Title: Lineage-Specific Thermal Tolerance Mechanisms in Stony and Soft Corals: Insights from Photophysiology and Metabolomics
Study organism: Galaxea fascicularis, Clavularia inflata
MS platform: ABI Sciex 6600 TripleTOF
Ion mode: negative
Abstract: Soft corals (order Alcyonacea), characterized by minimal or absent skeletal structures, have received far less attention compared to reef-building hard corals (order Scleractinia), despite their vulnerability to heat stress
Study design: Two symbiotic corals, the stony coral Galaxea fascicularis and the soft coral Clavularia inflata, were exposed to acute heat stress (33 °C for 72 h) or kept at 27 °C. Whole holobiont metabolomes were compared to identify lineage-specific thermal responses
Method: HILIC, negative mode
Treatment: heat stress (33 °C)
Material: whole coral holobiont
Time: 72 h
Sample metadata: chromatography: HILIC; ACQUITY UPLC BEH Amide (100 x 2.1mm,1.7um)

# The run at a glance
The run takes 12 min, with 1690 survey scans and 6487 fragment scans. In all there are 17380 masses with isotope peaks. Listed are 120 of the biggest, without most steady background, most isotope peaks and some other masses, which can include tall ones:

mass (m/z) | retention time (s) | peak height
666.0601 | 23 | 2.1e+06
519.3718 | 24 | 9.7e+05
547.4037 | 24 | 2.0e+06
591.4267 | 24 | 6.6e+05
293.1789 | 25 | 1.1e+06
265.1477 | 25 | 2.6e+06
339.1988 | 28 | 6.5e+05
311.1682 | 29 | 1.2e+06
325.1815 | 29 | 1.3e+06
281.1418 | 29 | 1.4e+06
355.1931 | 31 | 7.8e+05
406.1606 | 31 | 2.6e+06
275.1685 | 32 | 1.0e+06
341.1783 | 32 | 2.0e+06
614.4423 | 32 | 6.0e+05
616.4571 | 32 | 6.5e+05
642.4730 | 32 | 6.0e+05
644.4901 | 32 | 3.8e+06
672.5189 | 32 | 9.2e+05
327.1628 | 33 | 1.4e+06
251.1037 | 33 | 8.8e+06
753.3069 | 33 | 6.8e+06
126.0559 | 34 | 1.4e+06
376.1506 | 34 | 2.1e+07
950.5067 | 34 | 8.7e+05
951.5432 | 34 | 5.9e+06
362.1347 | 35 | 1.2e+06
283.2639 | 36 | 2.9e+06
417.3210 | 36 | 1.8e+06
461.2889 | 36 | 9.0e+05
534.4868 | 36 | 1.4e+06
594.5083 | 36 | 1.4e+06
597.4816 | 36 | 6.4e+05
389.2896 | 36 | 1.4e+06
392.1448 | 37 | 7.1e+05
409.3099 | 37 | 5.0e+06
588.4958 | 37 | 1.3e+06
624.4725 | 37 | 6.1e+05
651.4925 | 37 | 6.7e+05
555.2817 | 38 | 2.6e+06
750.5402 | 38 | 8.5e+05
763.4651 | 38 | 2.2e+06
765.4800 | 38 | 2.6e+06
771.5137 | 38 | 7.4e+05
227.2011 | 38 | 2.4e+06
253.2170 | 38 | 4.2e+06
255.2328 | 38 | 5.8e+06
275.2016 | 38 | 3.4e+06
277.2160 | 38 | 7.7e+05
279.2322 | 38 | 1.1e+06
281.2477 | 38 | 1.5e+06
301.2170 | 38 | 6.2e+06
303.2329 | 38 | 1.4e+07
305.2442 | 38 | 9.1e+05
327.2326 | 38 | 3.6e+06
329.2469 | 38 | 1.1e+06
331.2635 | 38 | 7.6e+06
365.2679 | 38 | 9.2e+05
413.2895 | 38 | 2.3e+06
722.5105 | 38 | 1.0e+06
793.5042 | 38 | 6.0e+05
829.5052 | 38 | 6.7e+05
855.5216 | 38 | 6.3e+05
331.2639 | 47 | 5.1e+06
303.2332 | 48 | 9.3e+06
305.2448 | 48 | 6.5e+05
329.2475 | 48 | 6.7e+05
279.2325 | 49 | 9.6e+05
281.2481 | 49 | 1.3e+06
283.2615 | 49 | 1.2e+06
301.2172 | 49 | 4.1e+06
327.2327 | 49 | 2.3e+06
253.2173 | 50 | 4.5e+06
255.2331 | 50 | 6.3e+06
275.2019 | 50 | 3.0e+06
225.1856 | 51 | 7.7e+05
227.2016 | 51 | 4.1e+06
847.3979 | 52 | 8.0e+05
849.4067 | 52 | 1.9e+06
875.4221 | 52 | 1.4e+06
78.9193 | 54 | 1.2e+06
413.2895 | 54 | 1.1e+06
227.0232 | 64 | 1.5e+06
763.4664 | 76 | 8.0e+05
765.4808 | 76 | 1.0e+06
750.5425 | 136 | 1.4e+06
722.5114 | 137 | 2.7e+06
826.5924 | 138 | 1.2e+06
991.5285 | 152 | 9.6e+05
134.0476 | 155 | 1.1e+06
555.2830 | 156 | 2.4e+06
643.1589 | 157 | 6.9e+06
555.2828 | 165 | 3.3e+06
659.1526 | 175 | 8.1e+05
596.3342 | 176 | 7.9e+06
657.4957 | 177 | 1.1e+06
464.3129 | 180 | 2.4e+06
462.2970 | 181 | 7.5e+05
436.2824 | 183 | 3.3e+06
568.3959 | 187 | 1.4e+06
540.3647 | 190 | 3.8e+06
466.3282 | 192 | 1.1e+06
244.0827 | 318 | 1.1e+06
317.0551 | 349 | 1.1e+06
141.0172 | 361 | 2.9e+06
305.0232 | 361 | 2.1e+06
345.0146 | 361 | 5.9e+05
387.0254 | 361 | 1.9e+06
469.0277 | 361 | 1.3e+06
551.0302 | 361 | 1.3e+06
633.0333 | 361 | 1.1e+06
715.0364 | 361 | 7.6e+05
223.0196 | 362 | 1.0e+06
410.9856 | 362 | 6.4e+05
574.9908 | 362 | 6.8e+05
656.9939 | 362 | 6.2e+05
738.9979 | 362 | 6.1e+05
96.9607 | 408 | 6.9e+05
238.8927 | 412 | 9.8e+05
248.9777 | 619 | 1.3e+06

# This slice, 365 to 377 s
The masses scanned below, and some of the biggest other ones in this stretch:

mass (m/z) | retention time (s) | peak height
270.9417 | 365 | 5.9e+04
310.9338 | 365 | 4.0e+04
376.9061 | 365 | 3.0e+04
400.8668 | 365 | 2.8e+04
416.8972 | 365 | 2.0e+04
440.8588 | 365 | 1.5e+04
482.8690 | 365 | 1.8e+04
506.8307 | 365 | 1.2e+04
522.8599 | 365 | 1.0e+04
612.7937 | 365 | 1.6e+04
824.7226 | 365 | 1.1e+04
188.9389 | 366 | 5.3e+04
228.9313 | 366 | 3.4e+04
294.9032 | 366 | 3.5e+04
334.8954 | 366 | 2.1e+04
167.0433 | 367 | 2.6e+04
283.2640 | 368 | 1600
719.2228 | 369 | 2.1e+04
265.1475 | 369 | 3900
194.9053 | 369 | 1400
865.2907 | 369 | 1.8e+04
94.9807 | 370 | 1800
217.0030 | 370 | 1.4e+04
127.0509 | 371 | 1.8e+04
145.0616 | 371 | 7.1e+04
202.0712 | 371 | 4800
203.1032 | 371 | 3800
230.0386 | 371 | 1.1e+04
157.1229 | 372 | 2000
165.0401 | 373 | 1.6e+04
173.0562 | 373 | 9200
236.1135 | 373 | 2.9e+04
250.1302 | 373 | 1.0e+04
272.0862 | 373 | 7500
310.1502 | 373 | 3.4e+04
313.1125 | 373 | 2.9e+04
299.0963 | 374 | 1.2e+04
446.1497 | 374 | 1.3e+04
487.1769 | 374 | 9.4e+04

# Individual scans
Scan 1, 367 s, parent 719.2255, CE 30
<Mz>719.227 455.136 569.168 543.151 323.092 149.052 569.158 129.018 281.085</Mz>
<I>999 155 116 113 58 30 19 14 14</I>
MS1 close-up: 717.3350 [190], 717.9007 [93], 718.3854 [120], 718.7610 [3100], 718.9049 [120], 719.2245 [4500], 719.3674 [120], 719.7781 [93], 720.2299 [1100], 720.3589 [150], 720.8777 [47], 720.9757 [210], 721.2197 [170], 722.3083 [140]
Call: Tentative composition C27H43O22-. This scan alone may not settle the call. (p = 0.78).
Possible structures for C27H44O22 [M-H]- (probability): CC(C)C1OC(COC2OC(CO)C(O)C(OC3OC(C(=O)O)C(O)C(O)C3O)C2O)C(O)C(OC2OC(C(=O)O)C(O)C(O)C2O)C1O 0.12; not listed 0.88
Fragment ions: m/z 129.018 C5H5O4-; m/z 281.085 C10H17O9-; m/z 323.092 C19H15O5-; m/z 455.136 C17H27O14-; m/z 543.151 C20H31O17-; m/z 569.158 C18H33O20-; m/z 569.168 C22H33O17-; m/z 719.227 C27H43O22- precursor

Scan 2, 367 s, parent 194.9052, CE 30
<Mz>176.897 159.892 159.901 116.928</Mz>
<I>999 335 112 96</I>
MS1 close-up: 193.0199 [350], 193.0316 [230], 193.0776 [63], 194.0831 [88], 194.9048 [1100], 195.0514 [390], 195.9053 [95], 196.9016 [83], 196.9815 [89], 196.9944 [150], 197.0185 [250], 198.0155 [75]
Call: Likely inorganic or metal-containing ion. (p = 0.80)

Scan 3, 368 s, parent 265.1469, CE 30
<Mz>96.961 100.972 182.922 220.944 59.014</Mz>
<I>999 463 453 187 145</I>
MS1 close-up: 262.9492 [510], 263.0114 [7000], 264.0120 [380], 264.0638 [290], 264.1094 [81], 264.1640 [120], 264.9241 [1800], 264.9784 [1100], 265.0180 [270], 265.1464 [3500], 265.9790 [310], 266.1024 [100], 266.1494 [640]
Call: Tentative composition C12H25O4S-. (p = 0.54).
Fragment ions: m/z 59.014 C2H3O2-; m/z 96.961 HO4S-

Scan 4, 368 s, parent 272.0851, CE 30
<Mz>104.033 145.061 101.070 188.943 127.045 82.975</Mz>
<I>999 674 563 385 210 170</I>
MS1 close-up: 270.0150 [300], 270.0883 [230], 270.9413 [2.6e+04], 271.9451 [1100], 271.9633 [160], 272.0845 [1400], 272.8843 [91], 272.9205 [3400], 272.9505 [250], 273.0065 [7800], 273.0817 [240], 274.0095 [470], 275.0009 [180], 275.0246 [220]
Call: Small ions: 104.033 C3H6NO3-, 101.070 C4H9N2O-.

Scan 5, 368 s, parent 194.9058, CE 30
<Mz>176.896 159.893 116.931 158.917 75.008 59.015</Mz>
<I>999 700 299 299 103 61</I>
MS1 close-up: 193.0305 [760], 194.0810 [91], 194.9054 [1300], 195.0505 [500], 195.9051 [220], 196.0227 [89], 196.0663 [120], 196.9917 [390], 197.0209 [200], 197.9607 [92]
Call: Likely inorganic or metal-containing ion. (p = 0.80)

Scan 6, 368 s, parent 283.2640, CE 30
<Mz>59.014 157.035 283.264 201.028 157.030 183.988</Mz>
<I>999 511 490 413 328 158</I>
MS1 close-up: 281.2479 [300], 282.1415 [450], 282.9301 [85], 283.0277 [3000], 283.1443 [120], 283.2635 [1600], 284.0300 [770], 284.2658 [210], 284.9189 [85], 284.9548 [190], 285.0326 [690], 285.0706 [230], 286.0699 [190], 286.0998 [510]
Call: Ion formula C18H35O2-; adduct and structure open. The spectrum may be mixed.

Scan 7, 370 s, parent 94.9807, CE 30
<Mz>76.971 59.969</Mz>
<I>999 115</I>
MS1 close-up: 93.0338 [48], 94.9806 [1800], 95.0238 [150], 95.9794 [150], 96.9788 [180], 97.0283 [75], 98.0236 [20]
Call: Ion formula CH3O3S-; adduct and structure open. (p = 1.00).
Possible structures for CH4O3S [M-H]- (probability): Methanesulfonic acid, CS(=O)(=O)O 0.06; hydroxymethanesulfinic acid, O=S(O)CO 0.04; sulfanylmethanetriol, OC(O)(O)S 0.03; not listed 0.87
Fragment ions: m/z 76.971 CHO2S- (loss of H2O)

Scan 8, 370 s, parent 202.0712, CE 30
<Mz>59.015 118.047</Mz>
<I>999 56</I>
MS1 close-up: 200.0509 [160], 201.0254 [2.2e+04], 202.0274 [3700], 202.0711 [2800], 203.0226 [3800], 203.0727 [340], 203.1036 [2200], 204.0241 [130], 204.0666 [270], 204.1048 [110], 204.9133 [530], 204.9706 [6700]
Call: C8H12NO5-; most likely C8H13NO5 as [M-H]-. No structure assigned. This scan alone may not settle the call. (p = 0.73) The spectrum may be mixed.
Fragment ions: m/z 59.015 C2H3O2-

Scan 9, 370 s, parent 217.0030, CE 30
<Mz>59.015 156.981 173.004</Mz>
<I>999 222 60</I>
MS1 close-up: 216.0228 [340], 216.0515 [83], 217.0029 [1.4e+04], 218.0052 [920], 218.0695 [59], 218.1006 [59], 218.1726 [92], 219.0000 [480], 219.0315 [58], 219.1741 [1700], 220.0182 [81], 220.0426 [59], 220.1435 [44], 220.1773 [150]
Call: Precursor loses C2H4O2 to 156.981. Small ions: 59.015 C2H3O2-. Ranked ion formulas (unconfirmed): C5H5N4O4S- 0.63; C4H11O6P2- 0.34. If right, neutral C5H6N4O4S, [M-H]-.

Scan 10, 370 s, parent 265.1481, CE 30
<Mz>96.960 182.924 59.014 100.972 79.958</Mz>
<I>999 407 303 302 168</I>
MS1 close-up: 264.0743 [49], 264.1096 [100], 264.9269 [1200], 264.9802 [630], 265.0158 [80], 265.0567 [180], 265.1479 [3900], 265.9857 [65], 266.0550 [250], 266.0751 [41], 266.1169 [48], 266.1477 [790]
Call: Tentative composition C12H25O4S-. (p = 0.54).
Fragment ions: m/z 59.014 C2H3O2-; m/z 96.960 HO4S-

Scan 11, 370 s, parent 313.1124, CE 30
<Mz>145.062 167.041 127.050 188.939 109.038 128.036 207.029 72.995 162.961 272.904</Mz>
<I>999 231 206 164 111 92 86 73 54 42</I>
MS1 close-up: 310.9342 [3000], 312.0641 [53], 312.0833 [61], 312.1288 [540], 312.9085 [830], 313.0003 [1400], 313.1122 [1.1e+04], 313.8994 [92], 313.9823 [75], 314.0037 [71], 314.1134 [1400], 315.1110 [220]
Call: Ranked ion formulas (unconfirmed): C12H17N4O6- 0.09.

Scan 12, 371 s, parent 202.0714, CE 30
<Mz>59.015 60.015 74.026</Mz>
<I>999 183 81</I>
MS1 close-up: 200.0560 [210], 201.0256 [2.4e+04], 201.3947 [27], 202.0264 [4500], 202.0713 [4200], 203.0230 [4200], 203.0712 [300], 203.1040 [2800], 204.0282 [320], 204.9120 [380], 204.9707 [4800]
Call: C8H12NO5-; most likely C8H13NO5 as [M-H]-. No structure assigned. This scan alone may not settle the call. (p = 0.73) The spectrum may be mixed.
Fragment ions: m/z 59.015 C2H3O2-; m/z 74.026 C2H4NO2-

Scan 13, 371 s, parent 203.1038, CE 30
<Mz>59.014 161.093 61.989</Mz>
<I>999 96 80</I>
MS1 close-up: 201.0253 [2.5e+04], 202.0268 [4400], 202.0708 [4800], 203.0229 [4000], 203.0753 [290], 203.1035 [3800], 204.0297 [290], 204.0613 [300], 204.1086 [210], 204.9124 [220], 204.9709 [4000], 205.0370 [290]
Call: Tentative composition C8H15N2O4-. (p = 0.68) The spectrum may be mixed.
Possible structures for C8H16N2O4 [M-H]- (probability): N(6)-acetyl-N(6)-hydroxy-lysine, CC(=O)N(O)CCCCC(N)C(=O)O 0.25; not listed 0.75
Fragment ions: m/z 59.014 C2H3O2-; m/z 161.093 C6H13N2O3- (loss of C2H2O)

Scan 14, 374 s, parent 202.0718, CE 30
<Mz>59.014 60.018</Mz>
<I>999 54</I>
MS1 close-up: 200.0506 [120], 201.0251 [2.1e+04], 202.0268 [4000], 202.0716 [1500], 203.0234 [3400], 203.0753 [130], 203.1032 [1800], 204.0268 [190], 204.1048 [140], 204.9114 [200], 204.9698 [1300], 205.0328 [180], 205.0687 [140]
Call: C8H12NO5-; most likely C8H13NO5 as [M-H]-. No structure assigned. This scan alone may not settle the call. (p = 0.73) The spectrum may be mixed.
Fragment ions: m/z 59.014 C2H3O2-

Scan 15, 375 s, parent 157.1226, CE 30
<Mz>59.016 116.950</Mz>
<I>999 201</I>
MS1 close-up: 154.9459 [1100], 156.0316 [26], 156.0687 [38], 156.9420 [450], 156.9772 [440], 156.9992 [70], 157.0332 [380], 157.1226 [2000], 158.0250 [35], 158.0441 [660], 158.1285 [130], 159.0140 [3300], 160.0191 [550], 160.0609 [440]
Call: C9H17O2-; most likely C9H18O2 as [M-H]-. No structure assigned. This scan alone may not settle the call. (p = 0.77).
Possible structures for C9H18O2 [M-H]- (probability): Heptyl acetate, CCCCCCCOC(C)=O 0.26; not listed 0.74
Fragment ions: m/z 59.016 C2H3O2- (loss of C7H14)

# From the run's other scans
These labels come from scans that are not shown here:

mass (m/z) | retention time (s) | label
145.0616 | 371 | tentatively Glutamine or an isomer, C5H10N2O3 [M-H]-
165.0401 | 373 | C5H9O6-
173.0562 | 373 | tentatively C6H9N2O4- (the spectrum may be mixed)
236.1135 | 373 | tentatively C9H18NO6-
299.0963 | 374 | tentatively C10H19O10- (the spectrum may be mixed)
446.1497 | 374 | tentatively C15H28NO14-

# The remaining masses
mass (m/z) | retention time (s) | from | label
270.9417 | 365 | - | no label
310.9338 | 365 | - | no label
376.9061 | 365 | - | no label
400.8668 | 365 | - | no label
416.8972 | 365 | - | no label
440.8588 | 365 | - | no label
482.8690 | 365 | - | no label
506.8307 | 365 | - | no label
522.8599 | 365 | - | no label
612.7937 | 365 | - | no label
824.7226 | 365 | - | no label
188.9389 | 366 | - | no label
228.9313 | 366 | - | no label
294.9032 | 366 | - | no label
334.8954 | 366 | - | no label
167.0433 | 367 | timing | probably [M+Na-2H]- of the molecule that gives 145.0616 (tentatively Glutamine or an isomer)
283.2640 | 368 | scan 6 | probably C18H35O2- (the spectrum may be mixed)
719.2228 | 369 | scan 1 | tentatively C27H43O22-
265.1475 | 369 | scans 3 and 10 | tentatively C12H25O4S-
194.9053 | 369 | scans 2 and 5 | probably an inorganic or metal-containing ion
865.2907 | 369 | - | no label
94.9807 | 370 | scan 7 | CH3O3S-
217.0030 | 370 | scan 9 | no label
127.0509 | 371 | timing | probably [M-H-H2O]- of the molecule that gives 145.0616 (tentatively Glutamine or an isomer)
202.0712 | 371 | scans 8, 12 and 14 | probably C8H13NO5 [M-H]- (the spectrum may be mixed)
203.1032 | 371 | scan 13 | tentatively C8H15N2O4- (the spectrum may be mixed)
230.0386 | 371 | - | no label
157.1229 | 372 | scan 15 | probably C9H18O2 [M-H]-
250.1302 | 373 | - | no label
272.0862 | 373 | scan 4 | no label
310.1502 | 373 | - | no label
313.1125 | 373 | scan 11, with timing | probably [2M+Na-2H]- of the molecule that gives 145.0616 (tentatively Glutamine or an isomer)
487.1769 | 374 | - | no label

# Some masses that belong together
- At 371 s, 4 masses probably come from one molecule, tentatively Glutamine or an isomer (C5H10N2O3): 145.0616 [M-H]-, 167.0433 [M+Na-2H]-, 127.0509 [M-H-H2O]- and 313.1125 [2M+Na-2H]-.